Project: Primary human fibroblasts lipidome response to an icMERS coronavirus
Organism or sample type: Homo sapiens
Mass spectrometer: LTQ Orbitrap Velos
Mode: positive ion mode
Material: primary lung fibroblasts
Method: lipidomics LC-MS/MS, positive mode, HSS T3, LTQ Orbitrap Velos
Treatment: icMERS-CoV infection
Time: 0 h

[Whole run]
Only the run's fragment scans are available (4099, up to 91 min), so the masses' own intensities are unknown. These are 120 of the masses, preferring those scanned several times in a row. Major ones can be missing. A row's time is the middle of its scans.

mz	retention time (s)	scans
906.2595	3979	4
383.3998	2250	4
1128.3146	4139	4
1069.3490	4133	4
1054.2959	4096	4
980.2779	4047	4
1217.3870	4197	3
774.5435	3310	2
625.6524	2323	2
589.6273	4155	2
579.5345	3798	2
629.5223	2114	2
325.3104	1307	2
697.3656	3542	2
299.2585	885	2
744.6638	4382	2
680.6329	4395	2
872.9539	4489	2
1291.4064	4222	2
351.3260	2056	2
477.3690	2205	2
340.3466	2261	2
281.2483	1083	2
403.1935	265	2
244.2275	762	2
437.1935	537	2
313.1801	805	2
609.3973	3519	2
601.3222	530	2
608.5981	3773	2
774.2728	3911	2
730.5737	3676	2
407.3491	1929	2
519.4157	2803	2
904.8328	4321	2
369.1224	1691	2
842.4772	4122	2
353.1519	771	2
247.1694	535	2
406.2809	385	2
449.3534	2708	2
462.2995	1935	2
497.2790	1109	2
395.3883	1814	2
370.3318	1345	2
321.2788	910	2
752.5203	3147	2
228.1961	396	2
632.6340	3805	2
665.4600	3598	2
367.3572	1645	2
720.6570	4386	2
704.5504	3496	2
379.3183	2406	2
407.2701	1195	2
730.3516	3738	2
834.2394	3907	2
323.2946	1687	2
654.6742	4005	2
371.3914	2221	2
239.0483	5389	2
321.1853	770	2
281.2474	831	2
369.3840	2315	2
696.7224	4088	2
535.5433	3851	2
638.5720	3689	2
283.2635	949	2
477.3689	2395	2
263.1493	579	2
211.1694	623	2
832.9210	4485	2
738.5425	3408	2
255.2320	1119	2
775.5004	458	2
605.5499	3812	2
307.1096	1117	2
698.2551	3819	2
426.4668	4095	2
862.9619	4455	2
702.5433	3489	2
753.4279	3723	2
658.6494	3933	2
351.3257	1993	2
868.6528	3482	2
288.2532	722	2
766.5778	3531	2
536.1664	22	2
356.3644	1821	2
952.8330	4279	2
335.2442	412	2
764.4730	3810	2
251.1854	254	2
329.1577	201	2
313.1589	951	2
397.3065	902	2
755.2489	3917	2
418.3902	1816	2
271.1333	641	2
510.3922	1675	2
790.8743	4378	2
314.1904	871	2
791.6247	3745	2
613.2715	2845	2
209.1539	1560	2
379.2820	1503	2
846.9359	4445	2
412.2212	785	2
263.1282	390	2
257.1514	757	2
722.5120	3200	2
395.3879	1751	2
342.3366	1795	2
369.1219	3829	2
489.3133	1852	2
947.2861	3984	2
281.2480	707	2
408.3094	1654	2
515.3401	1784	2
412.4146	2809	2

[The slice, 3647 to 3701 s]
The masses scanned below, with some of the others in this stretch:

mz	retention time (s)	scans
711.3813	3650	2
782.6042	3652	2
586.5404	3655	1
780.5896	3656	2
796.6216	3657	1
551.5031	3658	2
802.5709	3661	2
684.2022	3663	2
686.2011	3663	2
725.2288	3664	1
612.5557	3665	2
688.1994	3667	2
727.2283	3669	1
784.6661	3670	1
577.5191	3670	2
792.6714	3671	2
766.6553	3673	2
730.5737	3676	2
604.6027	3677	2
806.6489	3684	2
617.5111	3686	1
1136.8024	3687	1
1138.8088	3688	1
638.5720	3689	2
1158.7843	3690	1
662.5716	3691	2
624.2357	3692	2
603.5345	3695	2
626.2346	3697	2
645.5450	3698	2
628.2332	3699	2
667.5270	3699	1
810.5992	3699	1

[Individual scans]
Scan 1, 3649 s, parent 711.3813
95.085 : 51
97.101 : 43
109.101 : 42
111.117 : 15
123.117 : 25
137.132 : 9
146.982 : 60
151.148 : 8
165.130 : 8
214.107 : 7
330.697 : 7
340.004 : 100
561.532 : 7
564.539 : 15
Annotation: By mass alone: 151.148 C11H19+, 137.132 C10H17+, 123.117 C9H15+, 111.117 C8H15+, 109.101 C8H13+, 97.101 C7H13+, 95.085 C7H11+.

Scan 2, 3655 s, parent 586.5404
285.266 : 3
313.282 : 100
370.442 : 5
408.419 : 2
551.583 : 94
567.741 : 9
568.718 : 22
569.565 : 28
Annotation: Best ion formula, uncertain: C35H72NO5+. A better scan would help confirm this. Some main peaks are unassigned, so the spectrum may be mixed.

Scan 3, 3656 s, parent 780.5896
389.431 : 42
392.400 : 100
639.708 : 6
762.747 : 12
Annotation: Best ion formula, uncertain: C45H83NO7P+.

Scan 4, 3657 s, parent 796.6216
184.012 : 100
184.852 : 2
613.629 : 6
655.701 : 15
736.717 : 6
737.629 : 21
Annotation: Best ion formula, uncertain: C46H87NO7P+.
Fragment ions:
613.629 = C43H81O+ loss of C3H6NO6P

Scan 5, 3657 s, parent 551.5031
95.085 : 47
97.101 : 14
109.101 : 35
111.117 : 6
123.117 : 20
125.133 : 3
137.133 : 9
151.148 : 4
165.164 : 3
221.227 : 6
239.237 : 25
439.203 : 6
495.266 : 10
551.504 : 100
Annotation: Composition C35H67O4+; not identified further.
Fragment ions:
95.085 = C7H11+
97.101 = C7H13+
109.101 = C8H13+
111.117 = C8H15+
123.117 = C9H15+
125.133 = C9H17+
137.133 = C10H17+
151.148 = C11H19+
165.164 = C12H21+
221.227 = C16H29+
239.237 = C16H31O+
551.504 = precursor

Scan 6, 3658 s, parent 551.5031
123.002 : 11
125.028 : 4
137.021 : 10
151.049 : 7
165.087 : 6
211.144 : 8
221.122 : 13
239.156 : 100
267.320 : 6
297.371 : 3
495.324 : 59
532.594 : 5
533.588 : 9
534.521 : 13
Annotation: Composition C35H67O4+; not identified further. A better scan would help confirm this. Some main peaks are unassigned, so the spectrum may be mixed.

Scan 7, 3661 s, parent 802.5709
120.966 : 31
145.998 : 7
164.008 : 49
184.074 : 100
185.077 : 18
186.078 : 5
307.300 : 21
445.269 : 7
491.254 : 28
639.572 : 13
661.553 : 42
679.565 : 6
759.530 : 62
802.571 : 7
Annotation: Best ion formula, uncertain: C45H82NNaO7P+.
Fragment ions:
145.998 = C2H6NNaO3P+
164.008 = C2H8NNaO4P+
307.300 = C21H39O+
491.254 = C25H41NaO6P+
661.553 = C43H74NaO3+ loss of C2H8NO4P
759.530 = C43H77NaO7P+ loss of C2H5N
802.571 = precursor

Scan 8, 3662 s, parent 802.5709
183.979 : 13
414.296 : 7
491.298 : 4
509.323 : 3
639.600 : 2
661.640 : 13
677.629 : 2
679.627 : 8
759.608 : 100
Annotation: Best ion formula, uncertain: C45H82NNaO7P+. A better scan would help confirm this. Some main peaks are unassigned, so the spectrum may be mixed.

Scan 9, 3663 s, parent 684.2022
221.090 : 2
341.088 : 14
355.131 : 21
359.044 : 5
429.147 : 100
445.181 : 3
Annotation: Likely siloxane background ion. A better scan would help confirm this.

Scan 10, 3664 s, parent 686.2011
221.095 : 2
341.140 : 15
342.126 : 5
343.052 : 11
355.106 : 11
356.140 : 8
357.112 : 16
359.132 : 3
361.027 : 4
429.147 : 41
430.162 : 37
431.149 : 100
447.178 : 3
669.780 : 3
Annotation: Likely siloxane background ion. A better scan would help confirm this.

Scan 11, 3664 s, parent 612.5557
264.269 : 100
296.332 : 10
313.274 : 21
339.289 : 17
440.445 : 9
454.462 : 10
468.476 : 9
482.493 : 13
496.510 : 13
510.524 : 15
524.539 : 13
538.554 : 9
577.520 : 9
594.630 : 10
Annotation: Composition C37H74NO5+; not identified further. Class: Glycerolipids.
Fragment ions:
264.269 = C18H34N+
296.332 = C20H42N+
313.274 = C19H37O3+
339.289 = C21H39O3+
440.445 = C28H58NO2+ loss of C9H16O3
454.462 = C29H60NO2+ loss of C8H14O3
468.476 = C30H62NO2+ loss of C7H12O3
482.493 = C31H64NO2+ loss of C6H10O3
496.510 = C32H66NO2+ loss of C5H8O3
510.524 = C33H68NO2+ loss of C4H6O3
524.539 = C34H70NO2+ loss of C3H4O3
538.554 = C35H72NO2+ loss of C2H2O3
577.520 = C37H69O4+ loss of H2O + NH3

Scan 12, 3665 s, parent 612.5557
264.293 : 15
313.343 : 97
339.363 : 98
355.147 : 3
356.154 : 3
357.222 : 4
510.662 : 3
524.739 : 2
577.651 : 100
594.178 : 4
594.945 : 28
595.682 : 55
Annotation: Composition C37H74NO5+; not identified further. A better scan would help confirm this. Some main peaks are unassigned, so the spectrum may be mixed.

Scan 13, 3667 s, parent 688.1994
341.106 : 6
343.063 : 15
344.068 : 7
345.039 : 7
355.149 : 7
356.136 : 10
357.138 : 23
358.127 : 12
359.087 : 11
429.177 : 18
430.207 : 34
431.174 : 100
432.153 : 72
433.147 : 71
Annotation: Tentative formulas, best first: C29H39NO16P+, score 0.11.

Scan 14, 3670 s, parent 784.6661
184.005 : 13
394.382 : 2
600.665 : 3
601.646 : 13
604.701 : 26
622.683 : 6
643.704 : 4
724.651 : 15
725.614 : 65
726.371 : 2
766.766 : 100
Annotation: Best ion formula, uncertain: C46H90NO8+. Some main peaks are unassigned, so the spectrum may be mixed.

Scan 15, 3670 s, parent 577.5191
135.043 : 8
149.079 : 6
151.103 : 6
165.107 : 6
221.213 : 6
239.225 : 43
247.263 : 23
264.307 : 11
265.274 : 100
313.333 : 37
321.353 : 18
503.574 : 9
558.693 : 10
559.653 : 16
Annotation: Composition C37H69O4+; not identified further. A better scan would help confirm this. Some main peaks are unassigned, so the spectrum may be mixed.

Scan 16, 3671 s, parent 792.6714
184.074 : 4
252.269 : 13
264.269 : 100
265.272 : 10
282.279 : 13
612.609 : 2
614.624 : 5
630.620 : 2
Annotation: Likely the lipid HexCer 42:2;O2 (C48H91NO8, [M+H-H2O]+).
Fragment ions:
252.269 = C17H34N+
264.269 = C18H34N+
282.279 = C18H36NO+
614.624 = C42H80NO+ loss of C6H10O6

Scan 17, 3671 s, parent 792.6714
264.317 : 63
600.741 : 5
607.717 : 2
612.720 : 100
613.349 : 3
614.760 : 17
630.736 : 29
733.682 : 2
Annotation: Composition C48H90NO7+; not identified further. A better scan would help confirm this. Some main peaks are unassigned, so the spectrum may be mixed.

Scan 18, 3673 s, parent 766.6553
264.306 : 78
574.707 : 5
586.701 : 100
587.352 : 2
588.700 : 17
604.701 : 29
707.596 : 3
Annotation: Composition C46H88NO7+; not identified further. A better scan would help confirm this. Some main peaks are unassigned, so the spectrum may be mixed.

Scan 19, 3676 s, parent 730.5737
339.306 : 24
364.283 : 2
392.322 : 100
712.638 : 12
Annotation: Composition C41H81NO7P+; not identified further. A better scan would help confirm this.
Fragment ions:
339.306 = C25H39+

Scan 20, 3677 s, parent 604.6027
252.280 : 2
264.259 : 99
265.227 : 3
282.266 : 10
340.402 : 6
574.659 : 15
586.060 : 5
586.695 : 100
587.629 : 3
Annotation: Composition C40H78NO2+; not identified further. A better scan would help confirm this. Some main peaks are unassigned, so the spectrum may be mixed.

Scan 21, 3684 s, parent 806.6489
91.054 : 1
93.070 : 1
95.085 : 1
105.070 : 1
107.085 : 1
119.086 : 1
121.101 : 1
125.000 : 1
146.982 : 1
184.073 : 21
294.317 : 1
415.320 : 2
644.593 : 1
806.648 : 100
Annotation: By mass alone: 95.085 C7H11+, 93.070 C7H9+, 91.054 C7H7+.

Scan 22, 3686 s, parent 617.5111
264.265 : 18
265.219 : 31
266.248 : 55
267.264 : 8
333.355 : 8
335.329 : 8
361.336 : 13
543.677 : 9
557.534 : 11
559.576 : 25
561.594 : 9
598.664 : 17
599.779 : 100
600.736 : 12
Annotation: Composition C37H70NaO5+; not identified further. A better scan would help confirm this.

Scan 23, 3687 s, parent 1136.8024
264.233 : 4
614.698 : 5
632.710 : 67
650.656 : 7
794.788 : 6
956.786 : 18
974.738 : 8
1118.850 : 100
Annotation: Best ion formula, uncertain: C60H114NO18+. This ion alone may not settle the call. Some main peaks are unassigned, so the spectrum may be mixed.

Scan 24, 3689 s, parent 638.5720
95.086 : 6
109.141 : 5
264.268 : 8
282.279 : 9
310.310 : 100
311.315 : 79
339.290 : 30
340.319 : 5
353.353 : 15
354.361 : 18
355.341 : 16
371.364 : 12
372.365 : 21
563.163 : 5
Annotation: Best ion formula, uncertain: C39H76NO5+.

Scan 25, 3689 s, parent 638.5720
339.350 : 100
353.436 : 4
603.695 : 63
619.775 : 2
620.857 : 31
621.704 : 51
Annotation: Best ion formula, uncertain: C39H76NO5+. Some main peaks are unassigned, so the spectrum may be mixed.

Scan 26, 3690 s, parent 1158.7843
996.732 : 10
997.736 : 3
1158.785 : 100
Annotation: Tentatively CCCCCCCCCCCCCC=CC(O)C(COC1OC(CO)C(O)C(OC2OC(CO)C(O)C(O)C2O)C1OC1OC(CO)C(O)C(O)C1O)NC(=O)CCCCCCCCCCCCCCCCCCCCCCC or a related isomer (C60H113NO18, [M+Na]+). Class: Sphingolipids.
Chance of each structure for C60H113NO18 [M+Na]+:
33% CCCCCCCCCCCCCC=CC(O)C(COC1OC(CO)C(O)C(OC2OC(CO)C(O)C(O)C2O)C1OC1OC(CO)C(O)C(O)C1O)NC(=O)CCCCCCCCCCCCCCCCCCCCCCC
9% CCCCCCCCCCCCCC=CC(O)C(COC1OC(COC2OC(CO)C(OC3OC(CO)C(O)C(O)C3O)C(O)C2O)C(O)C(O)C1O)NC(=O)CCCCCCCCCCCCCCCCCCCCCCC
7% CCCCCCCCCCCCCC=CC(O)C(COC1OC(CO)C(OC2OC(CO)C(OC3OC(CO)C(O)C(O)C3O)C(O)C2O)C(O)C1O)NC(=O)CCCCCCCCCCCCCCCCCCCCCCC
5% iGb3Cer d18:1/24:0, CCCCCCCCCCCCCC=CC(O)C(COC1OC(CO)C(OC2OC(CO)C(O)C(OC3OC(CO)C(O)C(O)C3O)C2O)C(O)C1O)NC(=O)CCCCCCCCCCCCCCCCCCCCCCC
46% none of these
Fragment ions:
996.732 = C54H103NNaO13+ loss of C6H10O5
1158.785 = precursor

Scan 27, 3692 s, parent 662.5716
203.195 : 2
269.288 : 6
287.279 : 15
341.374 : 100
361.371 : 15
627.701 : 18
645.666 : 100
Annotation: Composition C41H76NO5+; not identified further. A better scan would help confirm this. Some main peaks are unassigned, so the spectrum may be mixed.

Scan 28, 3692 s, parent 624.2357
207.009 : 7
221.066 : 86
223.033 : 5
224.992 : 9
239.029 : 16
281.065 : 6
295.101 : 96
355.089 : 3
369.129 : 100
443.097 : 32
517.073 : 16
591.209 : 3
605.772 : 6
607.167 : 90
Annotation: Likely siloxane background ion. A better scan would help confirm this.

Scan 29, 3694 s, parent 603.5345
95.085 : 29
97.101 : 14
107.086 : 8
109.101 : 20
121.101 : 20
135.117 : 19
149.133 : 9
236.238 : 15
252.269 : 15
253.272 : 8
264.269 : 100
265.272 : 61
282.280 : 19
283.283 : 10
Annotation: Best ion formula, uncertain: C39H71O4+. A better scan would help confirm this. Some main peaks are unassigned, so the spectrum may be mixed.

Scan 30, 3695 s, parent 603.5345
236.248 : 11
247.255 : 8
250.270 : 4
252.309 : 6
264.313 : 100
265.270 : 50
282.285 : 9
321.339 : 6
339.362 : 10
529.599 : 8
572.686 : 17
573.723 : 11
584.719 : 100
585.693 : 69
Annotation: Best ion formula, uncertain: C39H71O4+. Some main peaks are unassigned, so the spectrum may be mixed.

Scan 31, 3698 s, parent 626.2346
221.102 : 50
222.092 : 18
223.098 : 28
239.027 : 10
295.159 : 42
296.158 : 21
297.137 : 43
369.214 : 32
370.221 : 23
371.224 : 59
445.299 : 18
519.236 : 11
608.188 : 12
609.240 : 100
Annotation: Likely siloxane background ion. A better scan would help confirm this.

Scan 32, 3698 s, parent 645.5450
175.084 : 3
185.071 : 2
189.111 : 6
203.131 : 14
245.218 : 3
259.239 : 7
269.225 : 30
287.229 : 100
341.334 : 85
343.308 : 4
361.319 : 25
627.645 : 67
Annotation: Best ion formula, uncertain: C41H73O5+. A better scan would help confirm this. Some main peaks are unassigned, so the spectrum may be mixed.

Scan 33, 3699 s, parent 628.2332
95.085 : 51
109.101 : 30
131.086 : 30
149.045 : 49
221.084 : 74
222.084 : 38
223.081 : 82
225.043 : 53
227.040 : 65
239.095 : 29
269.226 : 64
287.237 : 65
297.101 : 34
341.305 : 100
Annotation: By mass alone: 131.086 C10H11+, 109.101 C8H13+, 95.085 C7H11+.

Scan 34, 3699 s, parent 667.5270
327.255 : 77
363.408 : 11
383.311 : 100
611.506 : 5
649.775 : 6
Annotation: Composition C41H72NaO5+; not identified further. A better scan would help confirm this.

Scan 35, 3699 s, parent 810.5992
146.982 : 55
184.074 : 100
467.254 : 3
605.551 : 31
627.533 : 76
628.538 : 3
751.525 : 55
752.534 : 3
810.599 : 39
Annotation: A weak lead: PC 38:4, C46H84NO8P, [M+H]+. A better scan would help confirm this.
Fragment ions:
184.074 = C5H15NO4P+
605.551 = C39H73O4+
627.533 = C41H71O4+ loss of C5H14NO4P
751.525 = C43H76O8P+ loss of C3H9N
810.599 = precursor

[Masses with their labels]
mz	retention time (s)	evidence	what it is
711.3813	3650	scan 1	not assigned
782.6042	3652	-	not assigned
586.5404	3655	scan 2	tentatively C35H72NO5+ (the spectrum may be mixed)
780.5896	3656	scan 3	tentatively C45H83NO7P+
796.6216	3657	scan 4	tentatively C46H87NO7P+
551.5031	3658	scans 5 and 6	C35H67O4+
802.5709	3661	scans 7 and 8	tentatively C45H82NNaO7P+
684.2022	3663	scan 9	probably a siloxane background ion
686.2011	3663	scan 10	probably a siloxane background ion
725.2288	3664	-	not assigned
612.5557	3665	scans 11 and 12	C37H74NO5+
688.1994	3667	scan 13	not assigned
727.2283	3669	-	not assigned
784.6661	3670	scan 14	tentatively C46H90NO8+ (the spectrum may be mixed)
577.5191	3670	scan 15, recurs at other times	probably C37H69O4+ (the spectrum may be mixed) (perhaps background, or a peak's tail)
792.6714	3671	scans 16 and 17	likely HexCer 42:2;O2, C48H91NO8 [M+H-H2O]+
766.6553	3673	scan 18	probably C46H88NO7+ (the spectrum may be mixed)
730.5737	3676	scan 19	probably C41H81NO7P+
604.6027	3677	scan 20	probably C40H78NO2+ (the spectrum may be mixed)
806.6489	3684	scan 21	not assigned
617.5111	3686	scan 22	probably C37H70NaO5+
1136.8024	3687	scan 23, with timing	probably [M+H]+ of the molecule that gives 1158.7843 (C60H113NO18)
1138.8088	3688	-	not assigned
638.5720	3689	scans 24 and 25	tentatively C39H76NO5+
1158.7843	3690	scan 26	tentatively CCCCCCCCCCCCCC=CC(O)C(COC1OC(CO)C(O)C(OC2OC(CO)C(O)C(O)C2O)C1OC1OC(CO)C(O)C(O)C1O)NC(=O)CCCCCCCCCCCCCCCCCCCCCCC or an isomer, C60H113NO18 [M+Na]+
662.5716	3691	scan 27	probably C41H76NO5+ (the spectrum may be mixed)
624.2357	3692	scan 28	probably a siloxane background ion
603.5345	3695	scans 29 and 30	tentatively C39H71O4+ (the spectrum may be mixed)
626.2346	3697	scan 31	probably a siloxane background ion
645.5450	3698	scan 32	tentatively C41H73O5+ (the spectrum may be mixed)
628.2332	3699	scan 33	not assigned
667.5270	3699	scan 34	probably C41H72NaO5+
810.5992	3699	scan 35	tentatively PC 38:4, C46H84NO8P [M+H]+

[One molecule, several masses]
- At 3690 s, 2 masses probably come from one molecule, tentatively CCCCCCCCCCCCCC=CC(O)C(COC1OC(CO)C(O)C(OC2OC(CO)C(O)C(O)C2O)C1OC1OC(CO)C(O)C(O)C1O)NC(=O)CCCCCCCCCCCCCCCCCCCCCCC or an isomer (C60H113NO18): 1158.7843 [M+Na]+ and 1136.8024 [M+H]+.